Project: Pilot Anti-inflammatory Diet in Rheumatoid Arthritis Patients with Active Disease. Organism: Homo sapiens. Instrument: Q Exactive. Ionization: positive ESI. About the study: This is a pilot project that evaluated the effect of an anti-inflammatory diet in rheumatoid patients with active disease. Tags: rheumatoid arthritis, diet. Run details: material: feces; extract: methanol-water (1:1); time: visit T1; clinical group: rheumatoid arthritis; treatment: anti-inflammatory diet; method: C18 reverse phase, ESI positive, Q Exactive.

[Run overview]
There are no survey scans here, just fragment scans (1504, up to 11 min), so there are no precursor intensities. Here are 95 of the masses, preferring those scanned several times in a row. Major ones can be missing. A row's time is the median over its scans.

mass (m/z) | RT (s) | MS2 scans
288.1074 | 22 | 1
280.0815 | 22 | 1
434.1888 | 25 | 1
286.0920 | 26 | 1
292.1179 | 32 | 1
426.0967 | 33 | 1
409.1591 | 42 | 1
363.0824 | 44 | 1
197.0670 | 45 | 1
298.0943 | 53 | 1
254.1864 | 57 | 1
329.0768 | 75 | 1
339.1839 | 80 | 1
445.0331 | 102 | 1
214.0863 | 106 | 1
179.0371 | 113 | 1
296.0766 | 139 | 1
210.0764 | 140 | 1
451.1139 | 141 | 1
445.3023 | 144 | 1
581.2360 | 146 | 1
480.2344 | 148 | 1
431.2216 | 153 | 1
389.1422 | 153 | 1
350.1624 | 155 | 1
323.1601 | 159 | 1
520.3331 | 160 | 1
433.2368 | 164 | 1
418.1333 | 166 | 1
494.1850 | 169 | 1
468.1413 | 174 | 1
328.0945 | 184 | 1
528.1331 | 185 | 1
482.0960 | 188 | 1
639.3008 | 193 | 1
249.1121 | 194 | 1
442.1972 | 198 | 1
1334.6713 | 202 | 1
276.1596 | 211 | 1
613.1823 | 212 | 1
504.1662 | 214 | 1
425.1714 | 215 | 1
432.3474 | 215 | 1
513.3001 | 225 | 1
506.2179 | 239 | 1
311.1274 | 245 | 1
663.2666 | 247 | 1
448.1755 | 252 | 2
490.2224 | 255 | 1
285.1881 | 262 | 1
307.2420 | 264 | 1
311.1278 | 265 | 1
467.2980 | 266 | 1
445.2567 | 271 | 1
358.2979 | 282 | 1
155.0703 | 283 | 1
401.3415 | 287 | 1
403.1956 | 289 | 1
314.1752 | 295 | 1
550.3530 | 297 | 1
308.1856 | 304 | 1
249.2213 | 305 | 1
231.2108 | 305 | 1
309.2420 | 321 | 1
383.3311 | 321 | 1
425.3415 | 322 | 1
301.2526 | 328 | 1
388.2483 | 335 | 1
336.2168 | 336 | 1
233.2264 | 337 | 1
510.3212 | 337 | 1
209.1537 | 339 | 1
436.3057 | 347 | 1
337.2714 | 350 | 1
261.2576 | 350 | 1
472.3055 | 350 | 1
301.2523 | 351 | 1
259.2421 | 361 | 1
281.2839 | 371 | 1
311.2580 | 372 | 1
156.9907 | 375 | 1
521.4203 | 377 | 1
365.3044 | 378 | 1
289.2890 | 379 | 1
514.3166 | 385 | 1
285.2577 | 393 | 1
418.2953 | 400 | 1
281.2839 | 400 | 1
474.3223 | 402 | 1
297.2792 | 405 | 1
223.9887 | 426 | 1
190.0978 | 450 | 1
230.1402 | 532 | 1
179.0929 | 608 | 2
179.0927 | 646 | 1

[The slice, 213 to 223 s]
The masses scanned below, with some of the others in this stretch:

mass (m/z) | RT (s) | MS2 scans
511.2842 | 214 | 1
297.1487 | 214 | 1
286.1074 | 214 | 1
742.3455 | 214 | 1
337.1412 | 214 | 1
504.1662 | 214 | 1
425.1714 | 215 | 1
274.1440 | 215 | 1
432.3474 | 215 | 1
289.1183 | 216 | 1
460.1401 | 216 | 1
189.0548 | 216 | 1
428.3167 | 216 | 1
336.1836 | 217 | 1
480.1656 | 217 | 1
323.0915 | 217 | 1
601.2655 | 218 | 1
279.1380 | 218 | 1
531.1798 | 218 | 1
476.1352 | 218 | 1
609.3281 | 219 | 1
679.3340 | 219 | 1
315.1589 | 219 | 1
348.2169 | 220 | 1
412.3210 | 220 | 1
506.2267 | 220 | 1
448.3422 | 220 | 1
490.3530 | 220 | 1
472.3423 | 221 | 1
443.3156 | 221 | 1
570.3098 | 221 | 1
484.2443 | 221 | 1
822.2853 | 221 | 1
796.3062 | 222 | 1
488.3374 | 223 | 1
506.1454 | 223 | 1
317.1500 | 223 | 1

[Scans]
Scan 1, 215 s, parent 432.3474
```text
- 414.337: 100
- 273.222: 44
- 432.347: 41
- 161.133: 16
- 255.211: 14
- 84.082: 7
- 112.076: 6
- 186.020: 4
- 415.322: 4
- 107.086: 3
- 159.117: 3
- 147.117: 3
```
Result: Likely formula C27H45NO3 ([M+H]+, ion C27H46NO3+). (p = 0.97). Likely class: Steroids and steroid derivatives.
Ranked candidates for C27H45NO3 [M+H]+:
  CC1CNC2(OC3CC4C5CCC6CC(O)CCC6(C)C5CCC4(C)C3C2C)C(O)C1 0.10
  other 0.90
Peak formulas, by exact mass:
  432.347 C27H46NO3+ precursor
  415.322 C27H43O3+ loss of NH3
  414.337 C27H44NO2+ loss of H2O
  273.222 C19H29O+
  255.211 C19H27+
  161.133 C12H17+
  112.076 C6H10NO+
  84.082 C5H10N+

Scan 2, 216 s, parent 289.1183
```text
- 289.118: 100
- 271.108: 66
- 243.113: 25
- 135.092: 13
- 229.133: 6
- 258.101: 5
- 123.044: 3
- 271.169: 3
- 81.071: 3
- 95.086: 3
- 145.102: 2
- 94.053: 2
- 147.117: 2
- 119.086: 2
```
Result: Ion formula C15H17N2O4+; adduct and structure open. (p = 0.99).
Peak formulas, by exact mass:
  289.118 C15H17N2O4+ precursor
  271.108 C15H15N2O3+ loss of H2O
  243.113 C14H15N2O2+ loss of CH2O2
  135.092 C8H11N2+
  123.044 C7H7O2+
  95.086 C7H11+
  81.071 C6H9+

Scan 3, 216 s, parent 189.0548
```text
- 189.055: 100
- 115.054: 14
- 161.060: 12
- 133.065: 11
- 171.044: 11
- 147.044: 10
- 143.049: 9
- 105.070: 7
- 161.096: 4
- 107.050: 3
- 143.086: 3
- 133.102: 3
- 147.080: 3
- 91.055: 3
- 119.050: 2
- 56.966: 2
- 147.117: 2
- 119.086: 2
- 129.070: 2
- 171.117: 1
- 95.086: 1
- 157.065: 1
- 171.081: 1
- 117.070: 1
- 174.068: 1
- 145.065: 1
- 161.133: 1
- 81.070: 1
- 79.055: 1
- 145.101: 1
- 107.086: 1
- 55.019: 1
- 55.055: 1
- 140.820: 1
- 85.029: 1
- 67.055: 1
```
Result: Ion formula C11H9O3+; adduct and structure open. (p = 1.00).
Peak formulas, by exact mass:
  189.055 C11H9O3+ precursor
  171.044 C11H7O2+ loss of H2O
  161.060 C10H9O2+ loss of CO
  147.044 C9H7O2+ loss of C2H2O
  145.065 C10H9O+ loss of CO2
  143.049 C10H7O+ loss of CH2O2
  133.065 C9H9O+ loss of C2O2
  119.050 C8H7O+ loss of C3H2O2
  117.070 C9H9+ loss of C2O3
  115.054 C9H7+ loss of C2H2O3
  107.050 C7H7O+ loss of C4H2O2
  105.070 C8H9+ loss of C3O3
  91.055 C7H7+ loss of C4H2O3
  85.029 C4H5O2+
  55.019 C3H3O+

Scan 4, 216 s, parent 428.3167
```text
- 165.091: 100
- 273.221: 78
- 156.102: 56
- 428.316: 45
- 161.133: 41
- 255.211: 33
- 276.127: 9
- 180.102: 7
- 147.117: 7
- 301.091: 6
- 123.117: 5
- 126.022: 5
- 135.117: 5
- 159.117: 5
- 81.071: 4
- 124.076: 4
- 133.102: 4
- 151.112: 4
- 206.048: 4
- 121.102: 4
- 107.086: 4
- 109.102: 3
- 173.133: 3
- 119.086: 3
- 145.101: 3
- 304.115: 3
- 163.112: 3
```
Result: Precursor ion composition C27H42NO3+; no structure assigned.
Peak formulas, by exact mass:
  428.316 C27H42NO3+ precursor
  273.221 C19H29O+
  255.211 C19H27+
  180.102 C10H14NO2+
  165.091 C10H13O2+
  161.133 C12H17+
  159.117 C12H15+
  156.102 C8H14NO2+
  147.117 C11H15+
  135.117 C10H15+
  133.102 C10H13+
  124.076 C7H10NO+
  123.117 C9H15+
  81.071 C6H9+

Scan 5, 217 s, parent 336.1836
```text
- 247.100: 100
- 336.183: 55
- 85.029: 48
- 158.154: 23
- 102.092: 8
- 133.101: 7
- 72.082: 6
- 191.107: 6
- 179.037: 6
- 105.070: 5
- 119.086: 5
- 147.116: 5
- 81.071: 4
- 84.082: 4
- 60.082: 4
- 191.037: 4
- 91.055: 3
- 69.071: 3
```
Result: Tentatively Hydroxychloroquine, CCN(CCO)CCCC(C)Nc1ccnc2cc(Cl)ccc12 (C18H26ClN3O, [M+H]+). (p = 0.64). Likely class: Quinolines and derivatives.
Ranked candidates for C18H26ClN3O [M+H]+:
  Hydroxychloroquine, CCN(CCO)CCCC(C)Nc1ccnc2cc(Cl)ccc12 0.64
  CC[N+]([O-])(CC)CCCC(C)Nc1ccnc2cc(Cl)ccc12 0.06
  other 0.30
Peak formulas, by exact mass:
  336.183 C18H27ClN3O+ precursor
  247.100 C14H16ClN2+ loss of C4H11NO
  179.037 C9H8ClN2+
  158.154 C9H20NO+
  147.116 C11H15+
  133.101 C10H13+
  119.086 C9H11+
  105.070 C8H9+
  102.092 C5H12NO+
  84.082 C5H10N+
  81.071 C6H9+
  72.082 C4H10N+

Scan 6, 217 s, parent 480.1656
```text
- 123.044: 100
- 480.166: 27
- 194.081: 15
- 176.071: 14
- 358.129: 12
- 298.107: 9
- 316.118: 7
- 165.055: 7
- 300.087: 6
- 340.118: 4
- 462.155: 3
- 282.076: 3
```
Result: Ion formula C26H26NO8+; adduct and structure open. (p = 0.91).
Peak formulas, by exact mass:
  480.166 C26H26NO8+ precursor
  358.129 C19H20NO6+
  316.118 C17H18NO5+
  300.087 C16H14NO5+
  298.107 C17H16NO4+
  194.081 C10H12NO3+
  176.071 C10H10NO2+
  165.055 C9H9O3+
  123.044 C7H7O2+

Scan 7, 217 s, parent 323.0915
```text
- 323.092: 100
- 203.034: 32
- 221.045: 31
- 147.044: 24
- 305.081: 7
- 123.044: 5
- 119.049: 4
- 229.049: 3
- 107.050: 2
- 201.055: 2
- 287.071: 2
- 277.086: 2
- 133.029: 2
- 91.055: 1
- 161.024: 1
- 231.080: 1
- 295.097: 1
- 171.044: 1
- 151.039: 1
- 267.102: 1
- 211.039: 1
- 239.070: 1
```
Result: Ion formula C19H15O5+; adduct and structure open. (p = 1.00). Likely class: Coumarins and derivatives.
Peak formulas, by exact mass:
  323.092 C19H15O5+ precursor
  305.081 C19H13O4+ loss of H2O
  287.071 C19H11O3+ loss of 2 H2O
  277.086 C18H13O3+ loss of CH2O2
  229.049 C13H9O4+ loss of C6H6O
  221.045 C11H9O5+
  203.034 C11H7O4+
  201.055 C12H9O3+
  161.024 C9H5O3+
  147.044 C9H7O2+
  133.029 C8H5O2+
  123.044 C7H7O2+
  119.049 C8H7O+
  107.050 C7H7O+
  91.055 C7H7+

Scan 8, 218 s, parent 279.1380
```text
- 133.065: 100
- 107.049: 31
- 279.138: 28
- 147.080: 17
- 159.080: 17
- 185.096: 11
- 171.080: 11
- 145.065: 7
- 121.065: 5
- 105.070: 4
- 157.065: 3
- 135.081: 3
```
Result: Ion formula C19H19O2+; adduct and structure open. (p = 0.99).
Peak formulas, by exact mass:
  279.138 C19H19O2+ precursor
  185.096 C13H13O+ loss of C6H6O
  171.080 C12H11O+
  159.080 C11H11O+
  147.080 C10H11O+
  145.065 C10H9O+
  133.065 C9H9O+
  121.065 C8H9O+
  107.049 C7H7O+

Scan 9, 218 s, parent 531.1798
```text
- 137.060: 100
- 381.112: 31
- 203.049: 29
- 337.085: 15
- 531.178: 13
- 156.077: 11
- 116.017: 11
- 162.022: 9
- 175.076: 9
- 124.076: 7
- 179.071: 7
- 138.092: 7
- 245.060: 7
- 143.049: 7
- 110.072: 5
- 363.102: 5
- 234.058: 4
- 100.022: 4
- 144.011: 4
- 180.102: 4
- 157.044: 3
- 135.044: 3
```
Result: By mass alone: 156.077 C6H10N3O2+, 143.049 C10H7O+, 138.092 C8H12NO+, 137.060 C8H9O2+, 124.076 C7H10NO+.

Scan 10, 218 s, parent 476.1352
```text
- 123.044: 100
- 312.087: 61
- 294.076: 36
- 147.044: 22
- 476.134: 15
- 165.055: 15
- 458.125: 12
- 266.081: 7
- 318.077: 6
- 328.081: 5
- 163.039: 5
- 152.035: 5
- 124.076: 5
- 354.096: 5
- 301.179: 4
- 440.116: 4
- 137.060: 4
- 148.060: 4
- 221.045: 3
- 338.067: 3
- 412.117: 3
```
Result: Ion formula probably C26H22NO8+. (p = 0.53).
Peak formulas, by exact mass:
  476.134 C26H22NO8+ precursor
  458.125 C26H20NO7+ loss of H2O
  328.081 C17H14NO6+
  318.077 C19H12NO4+
  312.087 C17H14NO5+
  294.076 C17H12NO4+
  266.081 C16H12NO3+
  165.055 C9H9O3+
  163.039 C9H7O3+
  152.035 C7H6NO3+
  147.044 C9H7O2+
  124.076 C7H10NO+
  123.044 C7H7O2+

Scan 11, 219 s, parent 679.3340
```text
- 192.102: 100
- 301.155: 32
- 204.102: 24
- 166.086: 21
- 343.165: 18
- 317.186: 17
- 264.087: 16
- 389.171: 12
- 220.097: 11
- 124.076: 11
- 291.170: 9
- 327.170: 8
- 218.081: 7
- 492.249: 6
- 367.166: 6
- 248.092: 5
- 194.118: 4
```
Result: Tentative formulas, best first: C36H47N4O9+, score 0.08. By mass alone: 124.076 C7H10NO+.

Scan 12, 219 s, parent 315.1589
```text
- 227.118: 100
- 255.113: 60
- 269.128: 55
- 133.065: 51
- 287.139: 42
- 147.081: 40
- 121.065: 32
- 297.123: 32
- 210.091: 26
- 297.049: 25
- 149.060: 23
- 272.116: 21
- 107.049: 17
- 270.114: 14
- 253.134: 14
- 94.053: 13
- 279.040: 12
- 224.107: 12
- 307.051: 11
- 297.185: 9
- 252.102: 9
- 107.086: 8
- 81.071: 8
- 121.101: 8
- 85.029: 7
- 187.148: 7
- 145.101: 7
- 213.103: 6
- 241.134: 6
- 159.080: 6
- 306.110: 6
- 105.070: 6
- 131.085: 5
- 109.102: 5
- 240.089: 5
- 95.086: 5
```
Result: By mass alone: 159.080 C11H11O+, 145.101 C11H13+, 131.085 C10H11+, 121.101 C9H13+, 121.065 C8H9O+, 109.102 C8H13+, 107.086 C8H11+, 107.049 C7H7O+, 105.070 C8H9+, 85.029 C4H5O2+.

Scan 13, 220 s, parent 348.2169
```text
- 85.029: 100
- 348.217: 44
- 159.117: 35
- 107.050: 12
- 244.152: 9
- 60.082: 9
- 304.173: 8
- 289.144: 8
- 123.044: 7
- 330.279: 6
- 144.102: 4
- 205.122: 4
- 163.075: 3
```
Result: Ion formula C20H30NO4+; adduct and structure open. (p = 1.00). Likely class: Fatty Acyls.
Peak formulas, by exact mass:
  348.217 C20H30NO4+ precursor
  289.144 C17H21O4+ loss of C3H9N
  159.117 C12H15+
  144.102 C7H14NO2+
  123.044 C7H7O2+
  107.050 C7H7O+
  85.029 C4H5O2+
  60.082 C3H10N+

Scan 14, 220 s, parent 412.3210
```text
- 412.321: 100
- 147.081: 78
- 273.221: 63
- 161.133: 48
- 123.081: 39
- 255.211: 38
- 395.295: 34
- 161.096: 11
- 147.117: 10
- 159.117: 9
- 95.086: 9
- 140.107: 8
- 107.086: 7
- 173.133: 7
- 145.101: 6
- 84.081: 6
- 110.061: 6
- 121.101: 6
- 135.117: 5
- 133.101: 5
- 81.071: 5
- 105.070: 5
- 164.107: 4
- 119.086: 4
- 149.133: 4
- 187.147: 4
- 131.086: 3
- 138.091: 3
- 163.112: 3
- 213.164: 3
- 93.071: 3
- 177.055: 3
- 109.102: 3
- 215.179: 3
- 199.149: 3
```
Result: Ion formula probably C27H42NO2+. (p = 0.90).
Peak formulas, by exact mass:
  412.321 C27H42NO2+ precursor
  395.295 C27H39O2+ loss of NH3
  273.221 C19H29O+
  255.211 C19H27+
  213.164 C16H21+
  173.133 C13H17+
  164.107 C10H14NO+
  163.112 C11H15O+
  161.133 C12H17+
  161.096 C11H13O+
  159.117 C12H15+
  149.133 C11H17+
  147.117 C11H15+
  147.081 C10H11O+
  145.101 C11H13+
  140.107 C8H14NO+
  138.091 C8H12NO+
  135.117 C10H15+
  133.101 C10H13+
  131.086 C10H11+
  123.081 C8H11O+
  121.101 C9H13+
  119.086 C9H11+
  110.061 C6H8NO+
  107.086 C8H11+
  105.070 C8H9+
  95.086 C7H11+
  93.071 C7H9+
  84.081 C5H10N+
  81.071 C6H9+

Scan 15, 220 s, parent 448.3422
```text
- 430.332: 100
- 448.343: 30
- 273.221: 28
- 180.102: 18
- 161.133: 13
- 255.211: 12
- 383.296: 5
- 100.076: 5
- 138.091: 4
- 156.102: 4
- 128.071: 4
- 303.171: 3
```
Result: Ion formula C27H46NO4+; adduct and structure open. (p = 1.00). Likely class: Steroids and steroid derivatives.
Peak formulas, by exact mass:
  448.343 C27H46NO4+ precursor
  430.332 C27H44NO3+ loss of H2O
  383.296 C26H39O2+
  273.221 C19H29O+
  255.211 C19H27+
  180.102 C10H14NO2+
  161.133 C12H17+
  138.091 C8H12NO+
  100.076 C5H10NO+

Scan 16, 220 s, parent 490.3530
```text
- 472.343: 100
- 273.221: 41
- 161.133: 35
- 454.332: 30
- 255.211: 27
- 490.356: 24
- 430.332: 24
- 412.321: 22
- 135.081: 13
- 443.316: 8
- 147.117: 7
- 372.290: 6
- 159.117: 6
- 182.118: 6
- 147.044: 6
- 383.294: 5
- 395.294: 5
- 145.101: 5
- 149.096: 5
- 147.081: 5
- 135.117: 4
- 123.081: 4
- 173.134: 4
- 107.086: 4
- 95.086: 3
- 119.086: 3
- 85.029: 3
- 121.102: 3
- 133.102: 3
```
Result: Ion formula C29H48NO5+; adduct and structure open. (p = 0.98). Likely class: Steroids and steroid derivatives.
Peak formulas, by exact mass:
  490.356 C29H48NO5+ precursor
  472.343 C29H46NO4+ loss of H2O
  454.332 C29H44NO3+ loss of 2 H2O
  443.316 C28H43O4+ loss of CH5NO
  430.332 C27H44NO3+ loss of C2H4O2
  412.321 C27H42NO2+ loss of C2H6O3
  395.294 C27H39O2+
  383.294 C26H39O2+
  372.290 C24H38NO2+
  273.221 C19H29O+
  255.211 C19H27+
  182.118 C10H16NO2+
  161.133 C12H17+
  159.117 C12H15+
  149.096 C10H13O+
  147.117 C11H15+
  147.081 C10H11O+
  147.044 C9H7O2+
  145.101 C11H13+
  135.117 C10H15+
  135.081 C9H11O+
  123.081 C8H11O+

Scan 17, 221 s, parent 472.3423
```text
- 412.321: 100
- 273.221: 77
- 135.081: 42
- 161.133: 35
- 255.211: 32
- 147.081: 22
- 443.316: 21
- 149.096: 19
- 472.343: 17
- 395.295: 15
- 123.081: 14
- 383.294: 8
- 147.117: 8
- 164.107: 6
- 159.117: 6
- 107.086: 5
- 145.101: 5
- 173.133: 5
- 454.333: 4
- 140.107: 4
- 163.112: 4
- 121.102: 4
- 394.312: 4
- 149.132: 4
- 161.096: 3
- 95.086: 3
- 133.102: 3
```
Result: Ion formula C29H46NO4+; adduct and structure open. (p = 0.99).
Peak formulas, by exact mass:
  472.343 C29H46NO4+ precursor
  454.333 C29H44NO3+ loss of H2O
  443.316 C28H43O4+ loss of CH3N
  412.321 C27H42NO2+ loss of C2H4O2
  395.295 C27H39O2+ loss of C2H7NO2
  273.221 C19H29O+
  255.211 C19H27+
  173.133 C13H17+
  164.107 C10H14NO+
  163.112 C11H15O+
  161.133 C12H17+
  159.117 C12H15+
  149.096 C10H13O+
  147.117 C11H15+
  147.081 C10H11O+
  145.101 C11H13+
  140.107 C8H14NO+
  135.081 C9H11O+
  123.081 C8H11O+
  107.086 C8H11+

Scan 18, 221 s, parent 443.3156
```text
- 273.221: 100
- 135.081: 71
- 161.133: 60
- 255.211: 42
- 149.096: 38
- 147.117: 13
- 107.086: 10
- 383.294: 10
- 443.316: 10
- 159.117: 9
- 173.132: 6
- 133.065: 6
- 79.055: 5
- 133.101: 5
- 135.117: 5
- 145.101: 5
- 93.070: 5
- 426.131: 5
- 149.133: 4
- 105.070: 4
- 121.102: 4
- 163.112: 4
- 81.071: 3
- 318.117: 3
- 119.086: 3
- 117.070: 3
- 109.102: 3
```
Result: Ion formula C28H43O4+; adduct and structure open. (p = 0.92).
Peak formulas, by exact mass:
  443.316 C28H43O4+ precursor
  383.294 C26H39O2+ loss of C2H4O2
  273.221 C19H29O+
  255.211 C19H27+
  173.132 C13H17+
  161.133 C12H17+
  159.117 C12H15+
  149.133 C11H17+
  149.096 C10H13O+
  147.117 C11H15+
  145.101 C11H13+
  135.117 C10H15+
  135.081 C9H11O+
  133.101 C10H13+
  133.065 C9H9O+
  107.086 C8H11+
  105.070 C8H9+
  93.070 C7H9+
  79.055 C6H7+

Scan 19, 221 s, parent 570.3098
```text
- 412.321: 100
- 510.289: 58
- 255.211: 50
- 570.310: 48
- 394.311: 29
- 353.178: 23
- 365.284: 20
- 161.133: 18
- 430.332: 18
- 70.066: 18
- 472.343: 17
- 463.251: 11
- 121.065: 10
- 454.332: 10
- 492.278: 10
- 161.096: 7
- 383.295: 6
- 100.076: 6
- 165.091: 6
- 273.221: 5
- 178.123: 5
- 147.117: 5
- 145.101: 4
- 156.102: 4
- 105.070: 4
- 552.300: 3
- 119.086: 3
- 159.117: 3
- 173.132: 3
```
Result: Likely formula C29H47NO8S ([M+H]+, ion C29H48NO8S+). (p = 0.95). Likely class: Steroids and steroid derivatives.
Peak formulas, by exact mass:
  570.310 C29H48NO8S+ precursor
  510.289 C27H44NO6S+ loss of C2H4O2
  492.278 C27H42NO5S+ loss of C2H6O3
  472.343 C29H46NO4+ loss of H2O4S
  463.251 C26H39O5S+
  430.332 C27H44NO3+
  412.321 C27H42NO2+
  394.311 C27H40NO+
  383.295 C26H39O2+
  365.284 C26H37O+
  353.178 C19H29O4S+
  273.221 C19H29O+
  255.211 C19H27+
  178.123 C11H16NO+
  165.091 C10H13O2+
  161.133 C12H17+
  161.096 C11H13O+
  147.117 C11H15+
  145.101 C11H13+
  121.065 C8H9O+
  100.076 C5H10NO+
  70.066 C4H8N+

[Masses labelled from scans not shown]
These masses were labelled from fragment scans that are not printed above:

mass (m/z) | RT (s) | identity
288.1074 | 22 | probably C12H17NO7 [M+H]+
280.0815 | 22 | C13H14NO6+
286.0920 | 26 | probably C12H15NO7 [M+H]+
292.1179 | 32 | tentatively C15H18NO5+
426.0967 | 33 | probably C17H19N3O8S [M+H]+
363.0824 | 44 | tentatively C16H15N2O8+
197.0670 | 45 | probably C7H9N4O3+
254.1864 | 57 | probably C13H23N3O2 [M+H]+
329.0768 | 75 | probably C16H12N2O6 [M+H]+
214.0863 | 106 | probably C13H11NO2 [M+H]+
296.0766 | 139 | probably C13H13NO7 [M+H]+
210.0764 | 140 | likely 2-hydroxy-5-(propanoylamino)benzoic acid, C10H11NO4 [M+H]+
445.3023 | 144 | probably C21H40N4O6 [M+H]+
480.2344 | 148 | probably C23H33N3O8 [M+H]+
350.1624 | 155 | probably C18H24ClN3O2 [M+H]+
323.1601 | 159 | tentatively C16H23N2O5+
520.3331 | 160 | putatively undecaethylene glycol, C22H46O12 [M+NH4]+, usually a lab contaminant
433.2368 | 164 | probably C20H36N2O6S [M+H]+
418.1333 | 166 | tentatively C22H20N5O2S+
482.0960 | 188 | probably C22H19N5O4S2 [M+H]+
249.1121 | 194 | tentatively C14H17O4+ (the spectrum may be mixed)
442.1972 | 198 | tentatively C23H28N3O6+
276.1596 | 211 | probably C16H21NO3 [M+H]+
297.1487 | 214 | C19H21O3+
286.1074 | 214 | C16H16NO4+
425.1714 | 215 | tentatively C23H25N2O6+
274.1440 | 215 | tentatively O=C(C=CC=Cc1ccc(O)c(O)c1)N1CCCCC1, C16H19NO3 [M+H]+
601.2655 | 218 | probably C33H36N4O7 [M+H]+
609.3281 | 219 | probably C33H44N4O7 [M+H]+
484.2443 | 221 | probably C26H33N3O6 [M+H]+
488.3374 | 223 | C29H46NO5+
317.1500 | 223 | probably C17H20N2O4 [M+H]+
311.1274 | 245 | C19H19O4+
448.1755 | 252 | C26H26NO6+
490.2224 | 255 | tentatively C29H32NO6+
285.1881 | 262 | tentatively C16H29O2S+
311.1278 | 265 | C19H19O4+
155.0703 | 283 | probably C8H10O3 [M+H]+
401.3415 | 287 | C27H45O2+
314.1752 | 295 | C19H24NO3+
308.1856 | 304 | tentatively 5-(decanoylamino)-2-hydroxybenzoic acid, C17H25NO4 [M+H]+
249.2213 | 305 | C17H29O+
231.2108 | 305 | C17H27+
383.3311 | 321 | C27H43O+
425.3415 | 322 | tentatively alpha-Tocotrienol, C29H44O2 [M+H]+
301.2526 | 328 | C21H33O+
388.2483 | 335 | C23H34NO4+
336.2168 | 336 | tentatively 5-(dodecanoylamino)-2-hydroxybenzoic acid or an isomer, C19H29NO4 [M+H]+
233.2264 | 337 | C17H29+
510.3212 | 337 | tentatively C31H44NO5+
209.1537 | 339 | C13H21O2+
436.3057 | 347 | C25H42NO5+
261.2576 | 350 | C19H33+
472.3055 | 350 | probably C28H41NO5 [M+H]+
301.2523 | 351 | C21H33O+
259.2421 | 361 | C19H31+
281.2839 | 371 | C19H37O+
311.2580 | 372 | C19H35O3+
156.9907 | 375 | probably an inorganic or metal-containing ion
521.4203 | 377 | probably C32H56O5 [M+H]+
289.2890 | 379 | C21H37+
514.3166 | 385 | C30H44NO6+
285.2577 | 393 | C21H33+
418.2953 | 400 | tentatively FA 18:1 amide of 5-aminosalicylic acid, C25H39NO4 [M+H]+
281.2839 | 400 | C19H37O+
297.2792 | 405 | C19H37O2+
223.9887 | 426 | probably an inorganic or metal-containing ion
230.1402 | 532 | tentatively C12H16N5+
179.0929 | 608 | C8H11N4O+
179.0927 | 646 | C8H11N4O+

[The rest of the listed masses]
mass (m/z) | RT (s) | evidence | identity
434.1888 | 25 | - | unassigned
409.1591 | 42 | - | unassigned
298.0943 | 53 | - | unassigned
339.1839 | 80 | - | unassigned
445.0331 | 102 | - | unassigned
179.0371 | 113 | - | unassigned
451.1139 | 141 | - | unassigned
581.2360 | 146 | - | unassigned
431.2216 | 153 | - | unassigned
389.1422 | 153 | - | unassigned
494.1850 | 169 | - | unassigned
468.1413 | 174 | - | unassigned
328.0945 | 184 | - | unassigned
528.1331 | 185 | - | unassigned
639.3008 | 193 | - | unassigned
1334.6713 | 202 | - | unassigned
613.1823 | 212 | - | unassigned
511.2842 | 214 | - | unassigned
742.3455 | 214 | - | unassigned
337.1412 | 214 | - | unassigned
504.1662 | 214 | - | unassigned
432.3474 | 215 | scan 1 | probably C27H45NO3 [M+H]+
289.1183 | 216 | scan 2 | C15H17N2O4+
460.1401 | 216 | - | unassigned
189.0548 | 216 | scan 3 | C11H9O3+
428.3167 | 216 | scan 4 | C27H42NO3+
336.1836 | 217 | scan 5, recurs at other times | tentatively Hydroxychloroquine, C18H26ClN3O [M+H]+ (perhaps background, or a peak's tail)
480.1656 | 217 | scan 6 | C26H26NO8+
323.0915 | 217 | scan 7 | C19H15O5+
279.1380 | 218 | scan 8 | C19H19O2+
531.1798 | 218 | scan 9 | unassigned
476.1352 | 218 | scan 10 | tentatively C26H22NO8+
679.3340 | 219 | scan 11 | unassigned
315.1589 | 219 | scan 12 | unassigned
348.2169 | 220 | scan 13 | C20H30NO4+
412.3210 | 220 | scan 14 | tentatively C27H42NO2+
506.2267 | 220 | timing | probably [M+Na]+ of the molecule that gives 484.2443 (C26H33N3O6)
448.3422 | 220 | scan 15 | C27H46NO4+
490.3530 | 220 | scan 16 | C29H48NO5+
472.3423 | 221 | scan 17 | C29H46NO4+
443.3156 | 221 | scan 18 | C28H43O4+
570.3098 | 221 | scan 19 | probably C29H47NO8S [M+H]+
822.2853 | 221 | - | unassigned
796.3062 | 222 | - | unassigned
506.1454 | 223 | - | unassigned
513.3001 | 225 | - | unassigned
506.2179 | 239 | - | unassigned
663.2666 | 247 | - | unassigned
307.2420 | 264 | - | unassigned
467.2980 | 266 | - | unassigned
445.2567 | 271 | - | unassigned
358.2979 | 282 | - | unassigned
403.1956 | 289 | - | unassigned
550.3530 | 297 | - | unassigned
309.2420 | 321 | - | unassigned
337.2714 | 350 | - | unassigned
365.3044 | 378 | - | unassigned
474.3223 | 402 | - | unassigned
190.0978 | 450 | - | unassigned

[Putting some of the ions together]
- At 221 s, 2 masses probably come from one molecule, C26H33N3O6: 484.2443 [M+H]+ and 506.2267 [M+Na]+.